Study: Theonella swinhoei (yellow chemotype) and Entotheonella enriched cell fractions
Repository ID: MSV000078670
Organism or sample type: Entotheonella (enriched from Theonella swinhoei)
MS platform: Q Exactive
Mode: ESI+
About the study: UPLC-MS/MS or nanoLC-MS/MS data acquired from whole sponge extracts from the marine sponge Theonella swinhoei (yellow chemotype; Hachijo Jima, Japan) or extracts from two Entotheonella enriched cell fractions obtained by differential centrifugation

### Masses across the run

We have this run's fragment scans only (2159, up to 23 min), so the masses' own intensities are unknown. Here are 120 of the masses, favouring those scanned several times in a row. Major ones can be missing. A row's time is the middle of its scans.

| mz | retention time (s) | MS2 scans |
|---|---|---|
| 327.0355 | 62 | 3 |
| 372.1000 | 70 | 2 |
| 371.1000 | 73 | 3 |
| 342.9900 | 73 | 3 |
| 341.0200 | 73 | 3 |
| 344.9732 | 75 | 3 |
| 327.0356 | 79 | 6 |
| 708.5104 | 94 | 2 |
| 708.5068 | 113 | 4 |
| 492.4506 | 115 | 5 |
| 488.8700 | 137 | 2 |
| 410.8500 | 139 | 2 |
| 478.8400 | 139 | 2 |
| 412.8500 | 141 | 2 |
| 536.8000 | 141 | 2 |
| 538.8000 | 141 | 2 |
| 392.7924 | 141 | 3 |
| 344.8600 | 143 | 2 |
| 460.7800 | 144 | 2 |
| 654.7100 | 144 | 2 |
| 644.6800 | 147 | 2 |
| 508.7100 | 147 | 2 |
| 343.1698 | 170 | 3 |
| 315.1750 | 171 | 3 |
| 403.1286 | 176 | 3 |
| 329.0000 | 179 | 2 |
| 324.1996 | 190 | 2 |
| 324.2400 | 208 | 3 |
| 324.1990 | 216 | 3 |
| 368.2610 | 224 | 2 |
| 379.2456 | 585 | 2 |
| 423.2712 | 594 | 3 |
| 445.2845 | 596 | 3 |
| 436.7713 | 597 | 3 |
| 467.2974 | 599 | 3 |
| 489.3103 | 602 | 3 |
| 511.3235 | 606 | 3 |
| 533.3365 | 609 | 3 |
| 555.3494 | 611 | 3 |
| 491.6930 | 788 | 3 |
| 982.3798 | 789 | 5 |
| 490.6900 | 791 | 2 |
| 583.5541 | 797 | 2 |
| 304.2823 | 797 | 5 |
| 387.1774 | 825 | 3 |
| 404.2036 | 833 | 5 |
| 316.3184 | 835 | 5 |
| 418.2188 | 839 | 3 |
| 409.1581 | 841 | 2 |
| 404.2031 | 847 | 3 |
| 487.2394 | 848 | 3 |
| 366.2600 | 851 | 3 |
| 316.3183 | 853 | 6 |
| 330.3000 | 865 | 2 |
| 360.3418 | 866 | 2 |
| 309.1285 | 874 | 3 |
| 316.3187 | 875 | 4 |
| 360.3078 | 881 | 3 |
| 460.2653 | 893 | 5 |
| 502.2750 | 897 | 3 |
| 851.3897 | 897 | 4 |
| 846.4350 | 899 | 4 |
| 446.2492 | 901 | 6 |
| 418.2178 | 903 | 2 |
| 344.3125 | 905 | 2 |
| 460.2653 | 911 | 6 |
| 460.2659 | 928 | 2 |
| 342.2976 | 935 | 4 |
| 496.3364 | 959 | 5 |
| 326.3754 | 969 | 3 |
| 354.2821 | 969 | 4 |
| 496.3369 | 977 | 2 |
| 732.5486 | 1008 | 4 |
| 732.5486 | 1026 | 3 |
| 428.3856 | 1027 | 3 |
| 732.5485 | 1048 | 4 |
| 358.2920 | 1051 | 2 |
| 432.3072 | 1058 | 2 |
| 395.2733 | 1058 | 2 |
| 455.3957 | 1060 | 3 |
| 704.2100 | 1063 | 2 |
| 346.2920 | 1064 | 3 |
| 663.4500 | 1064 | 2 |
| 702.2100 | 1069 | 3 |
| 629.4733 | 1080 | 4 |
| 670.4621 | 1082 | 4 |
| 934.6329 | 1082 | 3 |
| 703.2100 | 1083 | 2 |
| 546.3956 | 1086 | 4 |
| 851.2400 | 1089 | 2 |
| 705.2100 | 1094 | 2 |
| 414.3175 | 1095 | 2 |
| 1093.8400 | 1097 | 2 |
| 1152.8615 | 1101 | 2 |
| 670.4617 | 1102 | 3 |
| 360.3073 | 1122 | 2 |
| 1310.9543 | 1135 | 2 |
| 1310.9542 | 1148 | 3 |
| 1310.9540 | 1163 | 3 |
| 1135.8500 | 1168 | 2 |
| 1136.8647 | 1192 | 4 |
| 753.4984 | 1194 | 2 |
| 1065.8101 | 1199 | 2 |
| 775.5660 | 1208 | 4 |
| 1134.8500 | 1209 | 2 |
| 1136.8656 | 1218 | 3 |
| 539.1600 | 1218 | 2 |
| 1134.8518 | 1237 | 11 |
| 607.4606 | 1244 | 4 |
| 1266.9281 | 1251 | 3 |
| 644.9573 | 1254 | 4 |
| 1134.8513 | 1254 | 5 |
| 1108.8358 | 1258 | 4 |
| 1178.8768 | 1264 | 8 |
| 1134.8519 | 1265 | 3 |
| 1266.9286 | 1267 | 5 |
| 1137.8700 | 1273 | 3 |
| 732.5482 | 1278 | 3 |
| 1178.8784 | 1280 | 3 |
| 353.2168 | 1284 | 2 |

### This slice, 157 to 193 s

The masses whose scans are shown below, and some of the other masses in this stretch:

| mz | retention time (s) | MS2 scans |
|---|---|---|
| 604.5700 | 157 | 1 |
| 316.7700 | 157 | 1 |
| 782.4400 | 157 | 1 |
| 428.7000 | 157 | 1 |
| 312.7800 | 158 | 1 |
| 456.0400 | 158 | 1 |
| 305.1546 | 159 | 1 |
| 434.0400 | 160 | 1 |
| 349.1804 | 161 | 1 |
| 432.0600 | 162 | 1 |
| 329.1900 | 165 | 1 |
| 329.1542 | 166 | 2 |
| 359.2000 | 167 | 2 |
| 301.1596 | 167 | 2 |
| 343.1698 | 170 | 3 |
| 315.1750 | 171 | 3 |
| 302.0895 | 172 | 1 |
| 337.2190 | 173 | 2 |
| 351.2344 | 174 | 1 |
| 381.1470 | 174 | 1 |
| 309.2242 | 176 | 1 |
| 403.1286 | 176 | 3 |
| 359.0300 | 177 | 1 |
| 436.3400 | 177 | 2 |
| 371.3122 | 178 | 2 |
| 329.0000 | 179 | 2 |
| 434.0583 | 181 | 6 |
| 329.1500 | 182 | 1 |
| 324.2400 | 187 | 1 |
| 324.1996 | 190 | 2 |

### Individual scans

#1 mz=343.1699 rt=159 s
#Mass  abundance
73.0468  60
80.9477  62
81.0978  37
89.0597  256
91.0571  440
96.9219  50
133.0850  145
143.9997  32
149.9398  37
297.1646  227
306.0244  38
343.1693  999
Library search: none. No confident formula. Precursor loses CH2O2 to 297.1646. Low-mass fragments fit 133.0850 C6H13O3+, 89.0597 C4H9O2+.

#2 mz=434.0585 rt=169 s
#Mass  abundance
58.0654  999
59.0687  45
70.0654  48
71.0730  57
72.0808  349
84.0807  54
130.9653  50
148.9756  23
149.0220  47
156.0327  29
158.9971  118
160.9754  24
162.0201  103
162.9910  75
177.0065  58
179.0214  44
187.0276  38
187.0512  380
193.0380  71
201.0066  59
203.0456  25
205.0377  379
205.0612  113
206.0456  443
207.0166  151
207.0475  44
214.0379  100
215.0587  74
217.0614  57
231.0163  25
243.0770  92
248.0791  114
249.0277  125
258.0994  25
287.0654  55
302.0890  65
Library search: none. Candidate ion formulas, none certain: C18H18ClNNaO8+ 0.13. Low-mass fragments fit 84.0807 C5H10N+, 72.0808 C4H10N+, 58.0654 C3H8N+.

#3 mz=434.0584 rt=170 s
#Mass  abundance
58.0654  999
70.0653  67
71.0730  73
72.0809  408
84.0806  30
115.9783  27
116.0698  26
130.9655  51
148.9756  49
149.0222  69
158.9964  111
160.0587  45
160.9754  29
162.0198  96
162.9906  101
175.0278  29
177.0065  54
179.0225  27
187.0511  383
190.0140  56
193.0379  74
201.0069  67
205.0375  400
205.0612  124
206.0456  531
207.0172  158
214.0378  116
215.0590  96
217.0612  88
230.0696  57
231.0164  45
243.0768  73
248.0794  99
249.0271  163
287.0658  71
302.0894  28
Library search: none. Candidate ion formulas, none certain: C18H18ClNNaO8+ 0.14. Low-mass fragments fit 72.0809 C4H10N+, 70.0653 C4H8N+, 58.0654 C3H8N+.

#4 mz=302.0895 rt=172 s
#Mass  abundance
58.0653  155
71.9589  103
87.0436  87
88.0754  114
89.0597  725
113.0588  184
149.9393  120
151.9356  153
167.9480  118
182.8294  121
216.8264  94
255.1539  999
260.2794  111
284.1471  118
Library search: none. No confident formula. Low-mass fragments fit 113.0588 C6H9O2+, 89.0597 C4H9O2+, 88.0754 C4H10NO+, 87.0436 C4H7O2+, 58.0653 C3H8N+.

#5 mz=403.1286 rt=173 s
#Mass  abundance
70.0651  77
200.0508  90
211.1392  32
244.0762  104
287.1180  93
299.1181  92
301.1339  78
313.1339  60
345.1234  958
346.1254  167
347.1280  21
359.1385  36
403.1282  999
[M+Na]+, C14H24N2O10, O=C(O)CN(CCOCCOCCN(CC(=O)O)CC(=O)O)CC(=O)O, EGTA [level 2] Stereochemistry is not determined. Compound class: Organic acids and derivatives / Carboxylic acids and derivatives.
Peak assignments:
- m/z 70.0651 C4H8N+
- m/z 200.0508 C6H11NNaO5+
- m/z 299.1181 C11H20N2NaO6+
- m/z 301.1339 C11H22N2NaO6+
- m/z 313.1339 C12H22N2NaO6+ loss of C2H2O4
- m/z 345.1234 C12H22N2NaO8+ loss of C2H2O2
- m/z 359.1385 C13H24N2NaO8+ loss of CO2
- m/z 403.1282 C14H24N2NaO10+ (precursor)

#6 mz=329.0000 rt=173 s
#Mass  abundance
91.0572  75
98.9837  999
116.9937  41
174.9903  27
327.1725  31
C10H14KN2O4S2+; most likely C10H14N2O4S2 as [M+K]+. No structure assigned. (p = 0.93). Class: Benzene and substituted derivatives. This scan alone may not settle the call.
Peak assignments:
- m/z 91.0572 C4H11S+
- m/z 98.9837 C2H4KO2+
- m/z 116.9937 C2H6KO3+

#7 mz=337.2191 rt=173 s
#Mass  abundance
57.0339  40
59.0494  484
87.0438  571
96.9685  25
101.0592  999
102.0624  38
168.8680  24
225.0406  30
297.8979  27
C16H33O7+; most likely C16H32O7 as [M+H]+. No structure assigned. This scan alone may not settle the call. (p = 0.82).
Peak assignments:
- m/z 57.0339 C3H5O+
- m/z 59.0494 C3H7O+
- m/z 87.0438 C4H7O2+
- m/z 101.0592 C5H9O2+

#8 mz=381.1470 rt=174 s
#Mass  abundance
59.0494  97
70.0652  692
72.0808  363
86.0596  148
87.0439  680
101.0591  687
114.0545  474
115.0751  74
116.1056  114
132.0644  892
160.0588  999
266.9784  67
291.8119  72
[M+H]+ of C14H24N2O10; best candidate, uncertain: EGTA, O=C(O)CN(CCOCCOCCN(CC(=O)O)CC(=O)O)CC(=O)O. (p = 0.58). Class: Carboxylic acids and derivatives.
Peak assignments:
- m/z 59.0494 C3H7O+
- m/z 70.0652 C4H8N+
- m/z 72.0808 C4H10N+
- m/z 86.0596 C4H8NO+
- m/z 87.0439 C4H7O2+
- m/z 101.0591 C5H9O2+
- m/z 114.0545 C5H8NO2+
- m/z 115.0751 C6H11O2+
- m/z 116.1056 C6H14NO+
- m/z 132.0644 C5H10NO3+
- m/z 160.0588 C6H10NO4+
Structure candidates for C14H24N2O10 [M+H]+, most likely first:
- EGTA, O=C(O)CN(CCOCCOCCN(CC(=O)O)CC(=O)O)CC(=O)O: 0.58
- CC(OCCN(CC(=O)O)CC(=O)O)OCCN(CC(=O)O)CC(=O)O: 0.06
- CCN(CC(=O)O)C(OCCOC(C(=O)O)N(CC)CC(=O)O)C(=O)O: 0.06
- O=C(O)CN(CCN(CC(=O)O)C(CCO)(CCO)C(=O)O)CC(=O)O: 0.05
- CCN(CC(=O)O)C(OC(C)OC(C(=O)O)N(CC)CC(=O)O)C(=O)O: 0.04
- none of these: 0.21

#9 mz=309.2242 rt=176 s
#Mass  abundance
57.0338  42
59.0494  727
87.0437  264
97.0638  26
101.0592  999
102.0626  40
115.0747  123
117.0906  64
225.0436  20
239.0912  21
C15H33O6+; most likely C15H32O6 as [M+H]+. No structure assigned. (p = 0.99). Class: Organooxygen compounds.
Peak assignments:
- m/z 57.0338 C3H5O+
- m/z 59.0494 C3H7O+
- m/z 87.0437 C4H7O2+
- m/z 101.0592 C5H9O2+
- m/z 115.0747 C6H11O2+
- m/z 117.0906 C6H13O2+
Structure candidates for C15H32O6 [M+H]+, most likely first:
- PPG (5), CC(O)COC(C)COC(C)COC(C)COC(C)CO: 0.08
- CC(O)COC(C)COCC(C)OCC(C)OCC(C)O: 0.04
- none of these: 0.88

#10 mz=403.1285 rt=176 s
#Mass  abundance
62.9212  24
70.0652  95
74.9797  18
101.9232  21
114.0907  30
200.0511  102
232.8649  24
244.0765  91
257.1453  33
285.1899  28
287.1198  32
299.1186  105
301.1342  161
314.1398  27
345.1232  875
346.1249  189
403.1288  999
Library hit: EGTA; C14H24N2O10; [M+Na]+; O=C(O)CN(CCOCCOCCN(CC(=O)O)CC(=O)O)CC(=O)O. Regioisomers cannot be ruled out by MS2. Belongs to Carboxylic acids and derivatives.
Peak assignments:
- m/z 70.0652 C4H8N+
- m/z 114.0907 C6H12NO+
- m/z 200.0511 C6H11NNaO5+
- m/z 244.0765 C8H15NNaO6+
- m/z 257.1453 C10H22N2NaO4+
- m/z 287.1198 C10H20N2NaO6+
- m/z 299.1186 C11H20N2NaO6+
- m/z 301.1342 C11H22N2NaO6+
- m/z 345.1232 C12H22N2NaO8+ loss of C2H2O2
- m/z 403.1288 C14H24N2NaO10+ (precursor)

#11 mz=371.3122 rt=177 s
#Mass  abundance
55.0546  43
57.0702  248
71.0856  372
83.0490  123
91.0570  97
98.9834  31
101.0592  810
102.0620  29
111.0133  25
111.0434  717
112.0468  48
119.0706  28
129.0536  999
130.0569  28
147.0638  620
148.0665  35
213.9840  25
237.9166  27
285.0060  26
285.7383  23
Level 2: Di(2-ethylhexyl) adipate | C22H42O4 | [M+H]+ | CCCCC(CC)COC(=O)CCCCC(=O)OCC(CC)CCCC Isomers are not excluded. Class: Fatty Acyls.
Peak assignments:
- m/z 55.0546 C4H7+
- m/z 57.0702 C4H9+ from *CCCC
- m/z 71.0856 C5H11+
- m/z 83.0490 C5H7O+
- m/z 101.0592 C5H9O2+
- m/z 111.0434 C6H7O2+
- m/z 129.0536 C6H9O3+
- m/z 147.0638 C6H11O4+

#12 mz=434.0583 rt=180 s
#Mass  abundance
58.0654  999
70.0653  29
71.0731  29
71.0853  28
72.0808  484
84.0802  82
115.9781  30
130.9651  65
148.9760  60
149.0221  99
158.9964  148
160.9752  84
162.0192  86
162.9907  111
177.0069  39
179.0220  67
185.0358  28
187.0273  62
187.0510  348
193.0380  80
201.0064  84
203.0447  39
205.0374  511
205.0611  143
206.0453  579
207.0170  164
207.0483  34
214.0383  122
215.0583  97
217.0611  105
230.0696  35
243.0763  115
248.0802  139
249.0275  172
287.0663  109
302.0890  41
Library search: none. Candidate ion formulas, none certain: C18H18ClNNaO8+ 0.15. Low-mass fragments fit 84.0802 C5H10N+, 72.0808 C4H10N+, 58.0654 C3H8N+.

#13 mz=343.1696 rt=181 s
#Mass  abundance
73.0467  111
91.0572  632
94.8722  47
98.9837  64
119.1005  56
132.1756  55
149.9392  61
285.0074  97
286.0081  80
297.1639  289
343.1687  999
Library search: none. Candidate ion formulas, none certain: C21H27O2S+ 0.44. Precursor loses CH2O2 to 297.1639.

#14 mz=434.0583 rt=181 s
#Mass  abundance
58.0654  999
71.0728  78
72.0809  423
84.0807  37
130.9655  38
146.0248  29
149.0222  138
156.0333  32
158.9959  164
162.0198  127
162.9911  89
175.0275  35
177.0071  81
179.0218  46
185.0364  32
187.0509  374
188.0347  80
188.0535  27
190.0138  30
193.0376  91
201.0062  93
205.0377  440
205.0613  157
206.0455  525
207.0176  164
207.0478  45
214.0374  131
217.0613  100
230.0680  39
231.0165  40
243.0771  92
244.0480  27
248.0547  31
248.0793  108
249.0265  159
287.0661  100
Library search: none. Candidate ion formulas, none certain: C18H18ClNNaO8+ 0.14. Low-mass fragments fit 72.0809 C4H10N+, 58.0654 C3H8N+.

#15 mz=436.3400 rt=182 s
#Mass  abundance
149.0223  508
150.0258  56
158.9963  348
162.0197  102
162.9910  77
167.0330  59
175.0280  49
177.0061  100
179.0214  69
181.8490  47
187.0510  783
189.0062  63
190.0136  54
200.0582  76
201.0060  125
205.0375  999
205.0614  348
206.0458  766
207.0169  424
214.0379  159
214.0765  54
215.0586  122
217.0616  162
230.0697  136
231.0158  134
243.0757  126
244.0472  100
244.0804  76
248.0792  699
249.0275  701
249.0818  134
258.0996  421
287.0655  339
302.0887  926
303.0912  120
Ion formula probably C26H46NO4+. This scan alone may not settle the call. Some main peaks are unassigned, so the spectrum may be mixed.

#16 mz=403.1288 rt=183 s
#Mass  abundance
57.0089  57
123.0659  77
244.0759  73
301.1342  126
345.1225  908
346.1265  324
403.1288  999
Composition C14H24N2NaO10+; not identified further. This scan alone may not settle the call.

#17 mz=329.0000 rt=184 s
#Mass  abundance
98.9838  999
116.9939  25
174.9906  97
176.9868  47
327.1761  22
C10H14KN2O4S2+; most likely C10H14N2O4S2 as [M+K]+. No structure assigned. (p = 1.00). Class: Benzene and substituted derivatives.
Peak assignments:
- m/z 98.9838 C2H4KO2+
- m/z 176.9868 C6H6KN2S+

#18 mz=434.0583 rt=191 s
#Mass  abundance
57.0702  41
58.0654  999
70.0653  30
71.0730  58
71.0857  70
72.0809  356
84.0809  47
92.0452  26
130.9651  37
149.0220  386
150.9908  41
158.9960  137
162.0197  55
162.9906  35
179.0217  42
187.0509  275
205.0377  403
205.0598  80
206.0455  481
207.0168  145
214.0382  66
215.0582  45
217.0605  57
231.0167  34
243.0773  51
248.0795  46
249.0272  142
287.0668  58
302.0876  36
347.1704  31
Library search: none. Candidate ion formulas, none certain: C18H18ClNNaO8+ 0.15. Low-mass fragments fit 72.0809 C4H10N+, 71.0857 C5H11+, 58.0654 C3H8N+.

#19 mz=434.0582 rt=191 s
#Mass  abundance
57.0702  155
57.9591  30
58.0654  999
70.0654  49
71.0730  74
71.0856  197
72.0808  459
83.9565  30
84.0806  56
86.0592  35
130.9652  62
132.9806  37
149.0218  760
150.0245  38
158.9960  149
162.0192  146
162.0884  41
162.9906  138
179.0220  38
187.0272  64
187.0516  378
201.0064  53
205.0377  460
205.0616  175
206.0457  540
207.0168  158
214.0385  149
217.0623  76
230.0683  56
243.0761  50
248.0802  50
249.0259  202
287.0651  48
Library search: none. Candidate ion formulas, none certain: C18H18ClNNaO8+ 0.27. Low-mass fragments fit 84.0806 C5H10N+, 72.0808 C4H10N+, 71.0856 C5H11+, 58.0654 C3H8N+, 57.0702 C4H9+.

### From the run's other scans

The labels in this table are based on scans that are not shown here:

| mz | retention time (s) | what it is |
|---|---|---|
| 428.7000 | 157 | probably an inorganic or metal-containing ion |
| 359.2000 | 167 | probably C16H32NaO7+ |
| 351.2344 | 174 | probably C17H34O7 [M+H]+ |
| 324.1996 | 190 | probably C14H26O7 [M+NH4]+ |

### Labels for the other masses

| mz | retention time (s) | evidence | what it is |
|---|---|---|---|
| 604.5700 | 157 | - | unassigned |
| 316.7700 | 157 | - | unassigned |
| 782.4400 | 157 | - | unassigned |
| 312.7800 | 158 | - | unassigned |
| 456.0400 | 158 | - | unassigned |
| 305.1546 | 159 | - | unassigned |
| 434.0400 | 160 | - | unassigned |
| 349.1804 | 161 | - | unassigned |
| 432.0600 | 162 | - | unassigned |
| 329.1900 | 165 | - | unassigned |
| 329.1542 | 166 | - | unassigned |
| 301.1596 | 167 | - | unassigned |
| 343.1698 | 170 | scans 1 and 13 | unassigned |
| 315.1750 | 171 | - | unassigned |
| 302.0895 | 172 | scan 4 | unassigned |
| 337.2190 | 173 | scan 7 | probably C16H32O7 [M+H]+ |
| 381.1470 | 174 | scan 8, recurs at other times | tentatively EGTA, C14H24N2O10 [M+H]+, usually a lab contaminant (perhaps background, or a peak's tail) |
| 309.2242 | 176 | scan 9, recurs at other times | probably C15H32O6 [M+H]+ (perhaps background, or a peak's tail) |
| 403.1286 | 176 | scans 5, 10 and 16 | putatively EGTA, C14H24N2O10 [M+Na]+, usually a lab contaminant |
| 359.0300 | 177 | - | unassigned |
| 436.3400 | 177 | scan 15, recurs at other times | tentatively C26H46NO4+ (the spectrum may be mixed) (perhaps background, or a peak's tail) |
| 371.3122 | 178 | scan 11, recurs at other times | putatively Di(2-ethylhexyl) adipate, C22H42O4 [M+H]+, usually a lab contaminant (perhaps background, or a peak's tail) |
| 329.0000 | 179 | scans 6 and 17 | probably C10H14N2O4S2 [M+K]+ |
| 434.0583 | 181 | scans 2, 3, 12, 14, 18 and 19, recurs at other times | unassigned (perhaps background, or a peak's tail) |
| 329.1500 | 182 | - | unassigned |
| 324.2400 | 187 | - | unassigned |